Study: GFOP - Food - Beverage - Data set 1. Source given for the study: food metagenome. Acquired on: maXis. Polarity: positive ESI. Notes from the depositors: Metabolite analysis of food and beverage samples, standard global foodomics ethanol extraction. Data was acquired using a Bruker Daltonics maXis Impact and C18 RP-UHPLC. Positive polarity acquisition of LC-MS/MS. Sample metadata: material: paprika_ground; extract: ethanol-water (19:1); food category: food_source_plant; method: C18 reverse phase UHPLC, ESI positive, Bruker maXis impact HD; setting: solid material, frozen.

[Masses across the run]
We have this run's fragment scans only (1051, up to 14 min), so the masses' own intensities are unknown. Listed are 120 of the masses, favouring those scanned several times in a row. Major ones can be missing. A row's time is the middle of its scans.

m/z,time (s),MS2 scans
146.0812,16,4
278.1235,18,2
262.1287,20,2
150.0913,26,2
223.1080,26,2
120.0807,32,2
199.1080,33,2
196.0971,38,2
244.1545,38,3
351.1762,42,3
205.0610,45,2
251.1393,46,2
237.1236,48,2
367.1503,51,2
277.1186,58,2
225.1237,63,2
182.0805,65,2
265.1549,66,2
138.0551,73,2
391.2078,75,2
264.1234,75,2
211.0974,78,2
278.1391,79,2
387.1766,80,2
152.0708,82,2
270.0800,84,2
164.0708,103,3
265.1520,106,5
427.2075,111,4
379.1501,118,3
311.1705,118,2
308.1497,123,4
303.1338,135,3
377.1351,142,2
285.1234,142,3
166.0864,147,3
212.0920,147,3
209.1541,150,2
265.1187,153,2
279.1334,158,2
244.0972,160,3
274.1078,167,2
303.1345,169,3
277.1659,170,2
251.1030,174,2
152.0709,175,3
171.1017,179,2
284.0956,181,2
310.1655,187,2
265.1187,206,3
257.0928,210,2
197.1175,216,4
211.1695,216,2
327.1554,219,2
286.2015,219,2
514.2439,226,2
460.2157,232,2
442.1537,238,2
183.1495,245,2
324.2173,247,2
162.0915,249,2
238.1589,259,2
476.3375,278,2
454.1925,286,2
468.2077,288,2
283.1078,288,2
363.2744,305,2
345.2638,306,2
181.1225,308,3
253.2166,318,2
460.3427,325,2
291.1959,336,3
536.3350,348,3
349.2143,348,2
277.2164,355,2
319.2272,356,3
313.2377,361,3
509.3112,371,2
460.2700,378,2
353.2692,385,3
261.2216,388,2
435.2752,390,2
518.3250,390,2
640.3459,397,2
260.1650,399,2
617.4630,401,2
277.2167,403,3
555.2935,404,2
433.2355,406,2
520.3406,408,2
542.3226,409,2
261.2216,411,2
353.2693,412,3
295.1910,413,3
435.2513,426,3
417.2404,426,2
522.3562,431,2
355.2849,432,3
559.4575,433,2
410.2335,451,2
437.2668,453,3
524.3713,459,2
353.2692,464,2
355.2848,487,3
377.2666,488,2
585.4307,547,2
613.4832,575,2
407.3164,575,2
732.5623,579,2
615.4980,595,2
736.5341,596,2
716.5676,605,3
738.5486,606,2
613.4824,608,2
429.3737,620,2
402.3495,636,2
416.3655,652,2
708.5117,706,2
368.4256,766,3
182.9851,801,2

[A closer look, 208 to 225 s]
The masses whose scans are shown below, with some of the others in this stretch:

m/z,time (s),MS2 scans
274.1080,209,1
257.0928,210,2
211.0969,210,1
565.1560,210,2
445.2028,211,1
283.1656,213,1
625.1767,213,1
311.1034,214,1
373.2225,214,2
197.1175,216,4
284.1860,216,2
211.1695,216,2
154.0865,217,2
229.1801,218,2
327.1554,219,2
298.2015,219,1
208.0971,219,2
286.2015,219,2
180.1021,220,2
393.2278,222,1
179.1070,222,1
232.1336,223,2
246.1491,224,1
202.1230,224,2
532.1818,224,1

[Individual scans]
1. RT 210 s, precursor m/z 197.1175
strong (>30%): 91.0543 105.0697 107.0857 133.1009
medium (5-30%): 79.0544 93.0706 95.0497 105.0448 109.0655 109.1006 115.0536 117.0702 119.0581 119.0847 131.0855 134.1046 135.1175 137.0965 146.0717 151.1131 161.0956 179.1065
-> Level 2: Loliolide | C11H16O3 | [M+H]+ | CC1(C)CC(O)CC2(C)OC(=O)C=C12 Stereochemistry is not determined. (Organoheterocyclic compounds > Benzofurans).
Assigned peaks:
- m/z 179.1065 C11H15O2+ (loss of H2O)
- m/z 161.0956 C11H13O+ (loss of 2 H2O)
- m/z 137.0965 C9H13O+ (loss of C2H4O2)
- m/z 135.1175 C10H15+ (loss of CH2O3)
- m/z 133.1009 C10H13+ (loss of CH2O2 + H2O)
- m/z 131.0855 C10H11+
- m/z 119.0847 C9H11+ (loss of C2H6O3)
- m/z 117.0702 C9H9+
- m/z 115.0536 C9H7+
- m/z 109.1006 C8H13+ (loss of C3H4O3)
- m/z 109.0655 C7H9O+ (loss of C4H8O2)
- m/z 107.0857 C8H11+ (loss of C3H6O3)
- m/z 105.0697 C8H9+ (loss of C3H8O3)
- m/z 95.0497 C6H7O+ (loss of C5H10O2)
- m/z 93.0706 C7H9+ (loss of C4H8O3)
- m/z 91.0543 C7H7+ (loss of C4H10O3)
- m/z 79.0544 C6H7+ (loss of C5H10O3)

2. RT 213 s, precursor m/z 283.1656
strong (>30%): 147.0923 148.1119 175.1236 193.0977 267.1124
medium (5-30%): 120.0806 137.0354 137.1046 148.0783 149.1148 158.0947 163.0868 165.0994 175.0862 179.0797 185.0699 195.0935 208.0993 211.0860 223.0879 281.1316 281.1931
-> Tentative composition C14H23N2O4+. (p = 0.53).
Assigned peaks:
- m/z 193.0977 C10H13N2O2+ (loss of C4H10O2)
- m/z 175.1236 C11H15N2+ (loss of C3H8O4)
- m/z 163.0868 C9H11N2O+ (loss of C5H12O3)
- m/z 148.1119 C10H14N+ (loss of C4H9NO4)
- m/z 147.0923 C9H11N2+ (loss of C5H12O4)
- m/z 137.0354 C6H5N2O2+ (loss of C8H18O2)
- m/z 120.0806 C8H10N+ (loss of C6H13NO4)

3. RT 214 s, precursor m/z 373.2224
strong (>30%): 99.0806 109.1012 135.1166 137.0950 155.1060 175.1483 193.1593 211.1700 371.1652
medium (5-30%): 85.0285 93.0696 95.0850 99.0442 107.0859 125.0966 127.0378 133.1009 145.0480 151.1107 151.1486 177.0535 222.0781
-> C19H33O7+; most likely C19H32O7 as [M+H]+. No structure assigned. (p = 0.81).
Assigned peaks:
- m/z 211.1700 C13H23O2+ (loss of C6H10O5)
- m/z 193.1593 C13H21O+ (loss of C6H12O6)
- m/z 175.1483 C13H19+ (loss of C6H14O7)
- m/z 155.1060 C9H15O2+
- m/z 151.1486 C11H19+
- m/z 135.1166 C10H15+
- m/z 133.1009 C10H13+
- m/z 125.0966 C8H13O+
- m/z 109.1012 C8H13+
- m/z 107.0859 C8H11+
- m/z 99.0806 C6H11O+
- m/z 99.0442 C5H7O2+
- m/z 95.0850 C7H11+
- m/z 93.0696 C7H9+
- m/z 85.0285 C4H5O2+

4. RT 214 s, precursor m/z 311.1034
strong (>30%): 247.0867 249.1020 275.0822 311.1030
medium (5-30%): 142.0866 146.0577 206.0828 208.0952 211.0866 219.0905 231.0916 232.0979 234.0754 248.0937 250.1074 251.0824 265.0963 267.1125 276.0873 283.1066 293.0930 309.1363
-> C17H15N2O4+; most likely C17H14N2O4 as [M+H]+. No structure assigned. (p = 0.95).
Assigned peaks:
- m/z 311.1030 C17H15N2O4+ (precursor)
- m/z 293.0930 C17H13N2O3+ (loss of H2O)
- m/z 275.0822 C17H11N2O2+ (loss of 2 H2O)
- m/z 267.1125 C16H15N2O2+ (loss of CO2)
- m/z 265.0963 C16H13N2O2+ (loss of CH2O2)
- m/z 251.0824 C15H11N2O2+ (loss of C2H4O2)
- m/z 249.1020 C16H13N2O+ (loss of CH2O3)
- m/z 248.0937 C16H12N2O+•
- m/z 247.0867 C16H11N2O+ (loss of CH2O2 + H2O)
- m/z 234.0754 C12H12NO4+ (loss of C5H3N)
- m/z 231.0916 C16H11N2+ (loss of CH4O4)
- m/z 211.0866 C13H11N2O+ (loss of C4H4O3)

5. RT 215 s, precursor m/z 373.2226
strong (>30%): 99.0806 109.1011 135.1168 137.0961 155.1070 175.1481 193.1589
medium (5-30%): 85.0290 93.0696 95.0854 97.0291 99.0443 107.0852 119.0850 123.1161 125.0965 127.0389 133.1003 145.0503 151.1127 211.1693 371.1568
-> C19H33O7+; most likely C19H32O7 as [M+H]+. No structure assigned. (p = 0.93). Class: Fatty Acyls.
Assigned peaks:
- m/z 211.1693 C13H23O2+ (loss of C6H10O5)
- m/z 193.1589 C13H21O+ (loss of C6H12O6)
- m/z 175.1481 C13H19+ (loss of C6H14O7)
- m/z 155.1070 C9H15O2+
- m/z 151.1127 C10H15O+
- m/z 145.0503 C6H9O4+
- m/z 137.0961 C9H13O+
- m/z 135.1168 C10H15+
- m/z 133.1003 C10H13+
- m/z 127.0389 C6H7O3+
- m/z 125.0965 C8H13O+
- m/z 123.1161 C9H15+
- m/z 119.0850 C9H11+
- m/z 109.1011 C8H13+
- m/z 107.0852 C8H11+
- m/z 99.0806 C6H11O+
- m/z 99.0443 C5H7O2+
- m/z 97.0291 C5H5O2+
- m/z 95.0854 C7H11+
- m/z 93.0696 C7H9+
- m/z 85.0290 C4H5O2+
Chance of each structure for C19H32O7 [M+H]+:
- CC1=CC(=O)CC(C)(C)C1CCC(C)OC1OC(CO)C(O)C(O)C1O 0.12
- other 0.88

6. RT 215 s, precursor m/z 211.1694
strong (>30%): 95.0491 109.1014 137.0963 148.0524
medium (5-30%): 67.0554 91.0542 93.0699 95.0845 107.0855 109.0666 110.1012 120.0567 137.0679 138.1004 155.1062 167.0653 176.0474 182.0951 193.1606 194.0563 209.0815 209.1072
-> Composition C13H23O2+; not identified further. (p = 0.99).
Assigned peaks:
- m/z 155.1062 C9H15O2+ (loss of C4H8)
- m/z 137.0963 C9H13O+ (loss of C4H10O)
- m/z 109.1014 C8H13+ (loss of C5H10O2)
- m/z 107.0855 C8H11+ (loss of C5H12O2)
- m/z 95.0491 C6H7O+ (loss of C7H16O)
- m/z 93.0699 C7H9+ (loss of C6H14O2)
- m/z 91.0542 C7H7+
Chance of each structure for C13H22O2 [M+H]+:
- Octahydro-2,5,5,8a-tetramethyl-7H-1-benzopyran-7-one, CC1CCC2C(C)(C)CC(=O)CC2(C)O1 0.09
- 2-[(6S)-6-methyloctyl]-2H-uran-5-one, CCC(C)CCCCCC1C=CC(=O)O1 0.05
- other 0.86

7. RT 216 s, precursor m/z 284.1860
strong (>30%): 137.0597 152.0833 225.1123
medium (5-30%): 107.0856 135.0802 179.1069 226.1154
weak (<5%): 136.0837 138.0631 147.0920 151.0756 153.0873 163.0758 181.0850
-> Composition C15H26NO4+; not identified further. (p = 1.00).
Assigned peaks:
- m/z 225.1123 C12H17O4+ (loss of C3H9N)
- m/z 179.1069 C11H15O2+ (loss of C4H11NO2)
- m/z 152.0833 C9H12O2+•
- m/z 137.0597 C8H9O2+ (loss of C7H17NO2)
- m/z 135.0802 C9H11O+ (loss of C6H15NO3)
- m/z 107.0856 C8H11+ (loss of C7H15NO4)

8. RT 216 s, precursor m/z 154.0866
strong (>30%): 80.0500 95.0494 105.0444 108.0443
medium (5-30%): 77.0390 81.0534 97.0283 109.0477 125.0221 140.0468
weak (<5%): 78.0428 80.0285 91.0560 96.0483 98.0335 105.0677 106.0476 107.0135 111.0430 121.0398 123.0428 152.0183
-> C8H12NO2+; most likely C8H11NO2 as [M+H]+. No structure assigned. (p = 0.87).
Assigned peaks:
- m/z 108.0443 C6H6NO+ (loss of C2H6O)
- m/z 97.0283 C5H5O2+ (loss of C3H7N)
- m/z 95.0494 C6H7O+ (loss of C2H5NO)
- m/z 80.0500 C5H6N+ (loss of C3H6O2)
- m/z 77.0390 C6H5+ (loss of C2H7NO2)
Chance of each structure for C8H11NO2 [M+H]+:
- N-ethoxy-N-phenylhydroxylamine, CCON(O)c1ccccc1 0.27
- other 0.73

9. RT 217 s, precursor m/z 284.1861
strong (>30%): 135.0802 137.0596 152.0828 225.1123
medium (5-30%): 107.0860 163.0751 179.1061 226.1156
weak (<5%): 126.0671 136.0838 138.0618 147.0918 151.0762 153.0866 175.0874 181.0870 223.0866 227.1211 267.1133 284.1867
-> Composition C15H26NO4+; not identified further. (p = 1.00).
Assigned peaks:
- m/z 284.1867 C15H26NO4+ (precursor)
- m/z 225.1123 C12H17O4+ (loss of C3H9N)
- m/z 179.1061 C11H15O2+ (loss of C4H11NO2)
- m/z 152.0828 C9H12O2+•
- m/z 137.0596 C8H9O2+ (loss of C7H17NO2)
- m/z 135.0802 C9H11O+ (loss of C6H15NO3)
- m/z 107.0860 C8H11+ (loss of C7H15NO4)

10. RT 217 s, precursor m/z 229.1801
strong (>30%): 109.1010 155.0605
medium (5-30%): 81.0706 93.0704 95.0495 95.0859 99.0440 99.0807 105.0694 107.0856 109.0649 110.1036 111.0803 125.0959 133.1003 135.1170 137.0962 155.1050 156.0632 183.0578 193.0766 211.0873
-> C13H25O3+; most likely C13H24O3 as [M+H]+. No structure assigned. (p = 0.94).
Assigned peaks:
- m/z 135.1170 C10H15+
- m/z 133.1003 C10H13+
- m/z 125.0959 C8H13O+ (loss of C5H12O2)
- m/z 111.0803 C7H11O+ (loss of C6H14O2)
- m/z 109.1010 C8H13+ (loss of C5H12O3)
- m/z 109.0649 C7H9O+
- m/z 107.0856 C8H11+
- m/z 105.0694 C8H9+
- m/z 99.0807 C6H11O+ (loss of C7H14O2)
- m/z 99.0440 C5H7O2+ (loss of C8H18O)
- m/z 95.0859 C7H11+ (loss of C6H14O3)
- m/z 95.0495 C6H7O+
- m/z 93.0704 C7H9+
- m/z 81.0706 C6H9+ (loss of C7H16O3)

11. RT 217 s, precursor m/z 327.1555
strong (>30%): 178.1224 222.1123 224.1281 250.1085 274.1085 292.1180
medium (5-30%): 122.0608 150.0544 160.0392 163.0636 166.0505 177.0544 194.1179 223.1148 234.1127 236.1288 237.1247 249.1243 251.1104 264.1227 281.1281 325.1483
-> Tentative composition C15H23N2O6+. (p = 0.52).
Assigned peaks:
- m/z 292.1180 C15H18NO5+ (loss of H2O + NH3)
- m/z 274.1085 C15H16NO4+ (loss of 2 H2O + NH3)
- m/z 264.1227 C14H18NO4+ (loss of CH5NO2)
- m/z 249.1243 C13H17N2O3+ (loss of C2H6O3)
- m/z 236.1288 C13H18NO3+ (loss of C2H5NO3)
- m/z 234.1127 C13H16NO3+ (loss of C2H7NO3)
- m/z 224.1281 C12H18NO3+ (loss of C3H5NO3)
- m/z 222.1123 C12H16NO3+ (loss of C3H7NO3)
- m/z 194.1179 C11H16NO2+ (loss of C4H7NO4)
- m/z 178.1224 C11H16NO+ (loss of C4H7NO5)
- m/z 177.0544 C10H9O3+ (loss of C5H14N2O3)
- m/z 166.0505 C8H8NO3+ (loss of C7H15NO3)
- m/z 163.0636 C9H9NO2+•
- m/z 160.0392 C9H6NO2+
- m/z 150.0544 C8H8NO2+ (loss of C7H15NO4)
- m/z 122.0608 C7H8NO+

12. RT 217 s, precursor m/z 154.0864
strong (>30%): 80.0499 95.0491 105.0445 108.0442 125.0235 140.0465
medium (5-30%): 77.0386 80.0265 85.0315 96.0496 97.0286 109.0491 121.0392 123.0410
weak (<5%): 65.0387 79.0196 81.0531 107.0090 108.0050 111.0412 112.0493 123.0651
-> C8H12NO2+; most likely C8H11NO2 as [M+H]+. No structure assigned. (p = 0.87).
Assigned peaks:
- m/z 108.0442 C6H6NO+ (loss of C2H6O)
- m/z 97.0286 C5H5O2+ (loss of C3H7N)
- m/z 95.0491 C6H7O+ (loss of C2H5NO)
- m/z 80.0499 C5H6N+ (loss of C3H6O2)
- m/z 77.0386 C6H5+ (loss of C2H7NO2)
Chance of each structure for C8H11NO2 [M+H]+:
- N-ethoxy-N-phenylhydroxylamine, CCON(O)c1ccccc1 0.27
- other 0.73

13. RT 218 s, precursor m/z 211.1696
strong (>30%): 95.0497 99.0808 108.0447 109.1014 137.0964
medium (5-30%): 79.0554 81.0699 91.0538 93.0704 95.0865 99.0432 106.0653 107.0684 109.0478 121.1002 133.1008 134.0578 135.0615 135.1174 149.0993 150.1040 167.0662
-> Appears at about the same time as scan 10, and the two masses fit one molecule, C13H24O3, as [M+H]+ there and [M+H-H2O]+ here. That would make the ion C13H23O2+.
Assigned peaks:
- m/z 150.1040 C10H14O+•
- m/z 137.0964 C9H13O+ (loss of C4H10O)
- m/z 135.1174 C10H15+ (loss of C3H8O2)
- m/z 133.1008 C10H13+
- m/z 121.1002 C9H13+ (loss of C4H10O2)
- m/z 109.1014 C8H13+ (loss of C5H10O2)
- m/z 99.0808 C6H11O+ (loss of C7H12O)
- m/z 99.0432 C5H7O2+ (loss of C8H16)
- m/z 95.0865 C7H11+ (loss of C6H12O2)
- m/z 95.0497 C6H7O+ (loss of C7H16O)
- m/z 93.0704 C7H9+ (loss of C6H14O2)
- m/z 91.0538 C7H7+
- m/z 81.0699 C6H9+ (loss of C7H14O2)
Chance of each structure for C13H22O2 [M+H]+:
- Octahydro-2,5,5,8a-tetramethyl-7H-1-benzopyran-7-one, CC1CCC2C(C)(C)CC(=O)CC2(C)O1 0.08
- [(2E,4E)-hexa-2,4-dienyl] heptanoate, CC=CC=CCOC(=O)CCCCCC 0.07
- other 0.85

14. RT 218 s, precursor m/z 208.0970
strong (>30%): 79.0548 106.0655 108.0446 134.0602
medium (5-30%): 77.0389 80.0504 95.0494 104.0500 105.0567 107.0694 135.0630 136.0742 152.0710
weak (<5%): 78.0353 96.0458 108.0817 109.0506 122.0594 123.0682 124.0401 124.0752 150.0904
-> Composition C11H14NO3+; not identified further. (p = 1.00).
Assigned peaks:
- m/z 152.0710 C8H10NO2+ (loss of C3H4O)
- m/z 134.0602 C8H8NO+ (loss of C3H6O2)
- m/z 122.0594 C7H8NO+ (loss of C4H6O2)
- m/z 108.0446 C6H6NO+ (loss of C5H8O2)
- m/z 106.0655 C7H8N+ (loss of C4H6O3)
- m/z 105.0567 C7H7N+•
- m/z 104.0500 C7H6N+ (loss of C4H8O3)
- m/z 95.0494 C6H7O+ (loss of C5H7NO2)
- m/z 80.0504 C5H6N+ (loss of C6H8O3)
- m/z 79.0548 C6H7+ (loss of C5H7NO3)
- m/z 77.0389 C6H5+ (loss of C5H9NO3)

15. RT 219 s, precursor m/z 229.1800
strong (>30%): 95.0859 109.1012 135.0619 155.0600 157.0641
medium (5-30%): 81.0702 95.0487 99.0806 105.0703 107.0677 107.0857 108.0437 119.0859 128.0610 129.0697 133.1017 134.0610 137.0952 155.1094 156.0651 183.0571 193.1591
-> Composition C13H25O3+; not identified further. Some main peaks are unassigned, so the spectrum may be mixed.

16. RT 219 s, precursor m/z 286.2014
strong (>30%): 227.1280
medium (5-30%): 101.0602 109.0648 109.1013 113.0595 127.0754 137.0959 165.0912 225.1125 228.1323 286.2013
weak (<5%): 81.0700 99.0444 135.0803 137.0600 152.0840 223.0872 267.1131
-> Composition C15H28NO4+; not identified further. (p = 0.99).
Assigned peaks:
- m/z 286.2013 C15H28NO4+ (precursor)
- m/z 227.1280 C12H19O4+ (loss of C3H9N)
- m/z 137.0959 C9H13O+ (loss of C6H15NO3)
- m/z 137.0600 C8H9O2+
- m/z 127.0754 C7H11O2+ (loss of C8H17NO2)
- m/z 113.0595 C6H9O2+ (loss of C9H19NO2)
- m/z 109.1013 C8H13+ (loss of C7H15NO4)
- m/z 109.0648 C7H9O+ (loss of C8H19NO3)
- m/z 101.0602 C5H9O2+ (loss of C10H19NO2)
- m/z 99.0444 C5H7O2+ (loss of C10H21NO2)

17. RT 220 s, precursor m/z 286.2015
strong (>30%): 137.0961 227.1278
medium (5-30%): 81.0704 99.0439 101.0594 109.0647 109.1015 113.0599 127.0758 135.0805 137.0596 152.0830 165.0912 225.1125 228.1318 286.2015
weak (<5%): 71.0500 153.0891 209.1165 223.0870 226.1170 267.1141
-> Composition C15H28NO4+; not identified further. (p = 0.99).
Assigned peaks:
- m/z 286.2015 C15H28NO4+ (precursor)
- m/z 227.1278 C12H19O4+ (loss of C3H9N)
- m/z 152.0830 C9H12O2+•
- m/z 137.0961 C9H13O+ (loss of C6H15NO3)
- m/z 137.0596 C8H9O2+
- m/z 135.0805 C9H11O+
- m/z 127.0758 C7H11O2+ (loss of C8H17NO2)
- m/z 113.0599 C6H9O2+ (loss of C9H19NO2)
- m/z 109.1015 C8H13+ (loss of C7H15NO4)
- m/z 109.0647 C7H9O+ (loss of C8H19NO3)
- m/z 101.0594 C5H9O2+ (loss of C10H19NO2)
- m/z 99.0439 C5H7O2+ (loss of C10H21NO2)
- m/z 81.0704 C6H9+

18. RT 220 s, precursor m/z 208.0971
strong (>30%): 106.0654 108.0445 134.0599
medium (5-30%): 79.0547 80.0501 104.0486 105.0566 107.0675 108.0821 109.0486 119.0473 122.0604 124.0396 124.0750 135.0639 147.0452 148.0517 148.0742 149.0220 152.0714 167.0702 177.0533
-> Composition C11H14NO3+; not identified further. (p = 1.00).
Assigned peaks:
- m/z 167.0702 C9H11O3+ (loss of C2H3N)
- m/z 152.0714 C8H10NO2+ (loss of C3H4O)
- m/z 134.0599 C8H8NO+ (loss of C3H6O2)
- m/z 124.0750 C7H10NO+ (loss of C4H4O2)
- m/z 124.0396 C6H6NO2+ (loss of C5H8O)
- m/z 122.0604 C7H8NO+ (loss of C4H6O2)
- m/z 108.0445 C6H6NO+ (loss of C5H8O2)
- m/z 106.0654 C7H8N+ (loss of C4H6O3)
- m/z 105.0566 C7H7N+•
- m/z 104.0486 C7H6N+ (loss of C4H8O3)
- m/z 80.0501 C5H6N+ (loss of C6H8O3)
- m/z 79.0547 C6H7+ (loss of C5H7NO3)

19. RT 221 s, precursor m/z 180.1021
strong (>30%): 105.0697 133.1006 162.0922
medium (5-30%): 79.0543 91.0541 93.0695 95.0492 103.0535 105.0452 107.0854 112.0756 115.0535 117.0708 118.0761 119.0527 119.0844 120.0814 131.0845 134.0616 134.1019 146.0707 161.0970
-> C10H14NO2+; most likely C10H13NO2 as [M+H]+. No structure assigned. (p = 0.90).
Assigned peaks:
- m/z 162.0922 C10H12NO+ (loss of H2O)
- m/z 120.0814 C8H10N+ (loss of C2H4O2)
- m/z 117.0708 C9H9+ (loss of CH5NO2)
- m/z 115.0535 C9H7+
- m/z 112.0756 C6H10NO+ (loss of C4H4O)
- m/z 107.0854 C8H11+ (loss of C2H3NO2)
- m/z 105.0697 C8H9+ (loss of C2H5NO2)
- m/z 103.0535 C8H7+ (loss of C2H7NO2)
- m/z 95.0492 C6H7O+ (loss of C4H7NO)
- m/z 93.0695 C7H9+ (loss of C3H5NO2)
- m/z 91.0541 C7H7+ (loss of C3H7NO2)
- m/z 79.0543 C6H7+ (loss of C4H7NO2)

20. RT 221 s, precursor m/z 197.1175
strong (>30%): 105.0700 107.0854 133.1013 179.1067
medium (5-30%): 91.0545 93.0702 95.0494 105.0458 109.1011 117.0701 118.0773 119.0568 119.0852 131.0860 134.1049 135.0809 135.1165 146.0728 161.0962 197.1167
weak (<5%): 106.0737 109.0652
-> C11H16O3, seen as [M+H]+. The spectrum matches Loliolide, CC1(C)CC(O)CC2(C)OC(=O)C=C12 (MSI level 2). Class: Organoheterocyclic compounds > Benzofurans.
Assigned peaks:
- m/z 197.1167 C11H17O3+ (precursor)
- m/z 179.1067 C11H15O2+ (loss of H2O)
- m/z 161.0962 C11H13O+ (loss of 2 H2O)
- m/z 135.1165 C10H15+ (loss of CH2O3)
- m/z 135.0809 C9H11O+ (loss of C2H6O2)
- m/z 133.1013 C10H13+ (loss of CH2O2 + H2O)
- m/z 131.0860 C10H11+
- m/z 119.0852 C9H11+ (loss of C2H6O3)
- m/z 117.0701 C9H9+
- m/z 109.1011 C8H13+ (loss of C3H4O3)
- m/z 109.0652 C7H9O+ (loss of C4H8O2)
- m/z 107.0854 C8H11+ (loss of C3H6O3)
- m/z 105.0700 C8H9+ (loss of C3H8O3)
- m/z 95.0494 C6H7O+ (loss of C5H10O2)
- m/z 93.0702 C7H9+ (loss of C4H8O3)
- m/z 91.0545 C7H7+ (loss of C4H10O3)

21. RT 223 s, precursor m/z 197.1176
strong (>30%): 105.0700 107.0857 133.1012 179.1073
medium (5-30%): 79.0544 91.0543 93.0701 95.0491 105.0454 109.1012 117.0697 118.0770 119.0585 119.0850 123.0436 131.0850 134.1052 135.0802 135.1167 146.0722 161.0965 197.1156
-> Putatively Loliolide (C11H16O3, [M+H]+): CC1(C)CC(O)CC2(C)OC(=O)C=C12. Class: Benzofurans.
Assigned peaks:
- m/z 197.1156 C11H17O3+ (precursor)
- m/z 179.1073 C11H15O2+ (loss of H2O)
- m/z 161.0965 C11H13O+ (loss of 2 H2O)
- m/z 135.1167 C10H15+ (loss of CH2O3)
- m/z 135.0802 C9H11O+ (loss of C2H6O2)
- m/z 133.1012 C10H13+ (loss of CH2O2 + H2O)
- m/z 131.0850 C10H11+
- m/z 123.0436 C7H7O2+ (loss of C4H10O)
- m/z 119.0850 C9H11+ (loss of C2H6O3)
- m/z 117.0697 C9H9+
- m/z 109.1012 C8H13+ (loss of C3H4O3)
- m/z 107.0857 C8H11+ (loss of C3H6O3)
- m/z 105.0700 C8H9+ (loss of C3H8O3)
- m/z 95.0491 C6H7O+ (loss of C5H10O2)
- m/z 93.0701 C7H9+ (loss of C4H8O3)
- m/z 91.0543 C7H7+ (loss of C4H10O3)
- m/z 79.0544 C6H7+ (loss of C5H10O3)

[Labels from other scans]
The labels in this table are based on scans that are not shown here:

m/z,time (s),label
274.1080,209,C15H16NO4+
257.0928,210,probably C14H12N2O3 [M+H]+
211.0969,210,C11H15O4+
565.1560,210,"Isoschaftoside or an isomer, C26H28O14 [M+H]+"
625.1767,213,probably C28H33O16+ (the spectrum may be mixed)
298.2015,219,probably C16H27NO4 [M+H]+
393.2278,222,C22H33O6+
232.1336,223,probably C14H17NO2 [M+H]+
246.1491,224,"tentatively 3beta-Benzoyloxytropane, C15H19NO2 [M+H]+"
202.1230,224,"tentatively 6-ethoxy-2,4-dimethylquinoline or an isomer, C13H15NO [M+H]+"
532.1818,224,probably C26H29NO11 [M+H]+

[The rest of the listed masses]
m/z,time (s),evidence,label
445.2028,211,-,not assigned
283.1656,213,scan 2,tentatively C14H23N2O4+
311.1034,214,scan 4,probably C17H14N2O4 [M+H]+
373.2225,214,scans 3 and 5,probably C19H32O7 [M+H]+
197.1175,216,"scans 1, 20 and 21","putatively Loliolide, C11H16O3 [M+H]+"
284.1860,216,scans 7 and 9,C15H26NO4+
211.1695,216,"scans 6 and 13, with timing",probably [M+H-H2O]+ of the molecule that gives 229.1801 (C13H24O3)
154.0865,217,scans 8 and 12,probably C8H11NO2 [M+H]+
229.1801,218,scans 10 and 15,probably C13H24O3 [M+H]+
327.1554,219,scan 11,tentatively C15H23N2O6+
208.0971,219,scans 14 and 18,C11H14NO3+
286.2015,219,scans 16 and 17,C15H28NO4+
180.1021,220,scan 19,probably C10H13NO2 [M+H]+
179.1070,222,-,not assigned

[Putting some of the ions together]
- At 218 s, 2 masses probably come from one molecule, C13H24O3: 229.1801 [M+H]+ and 211.1695 [M+H-H2O]+.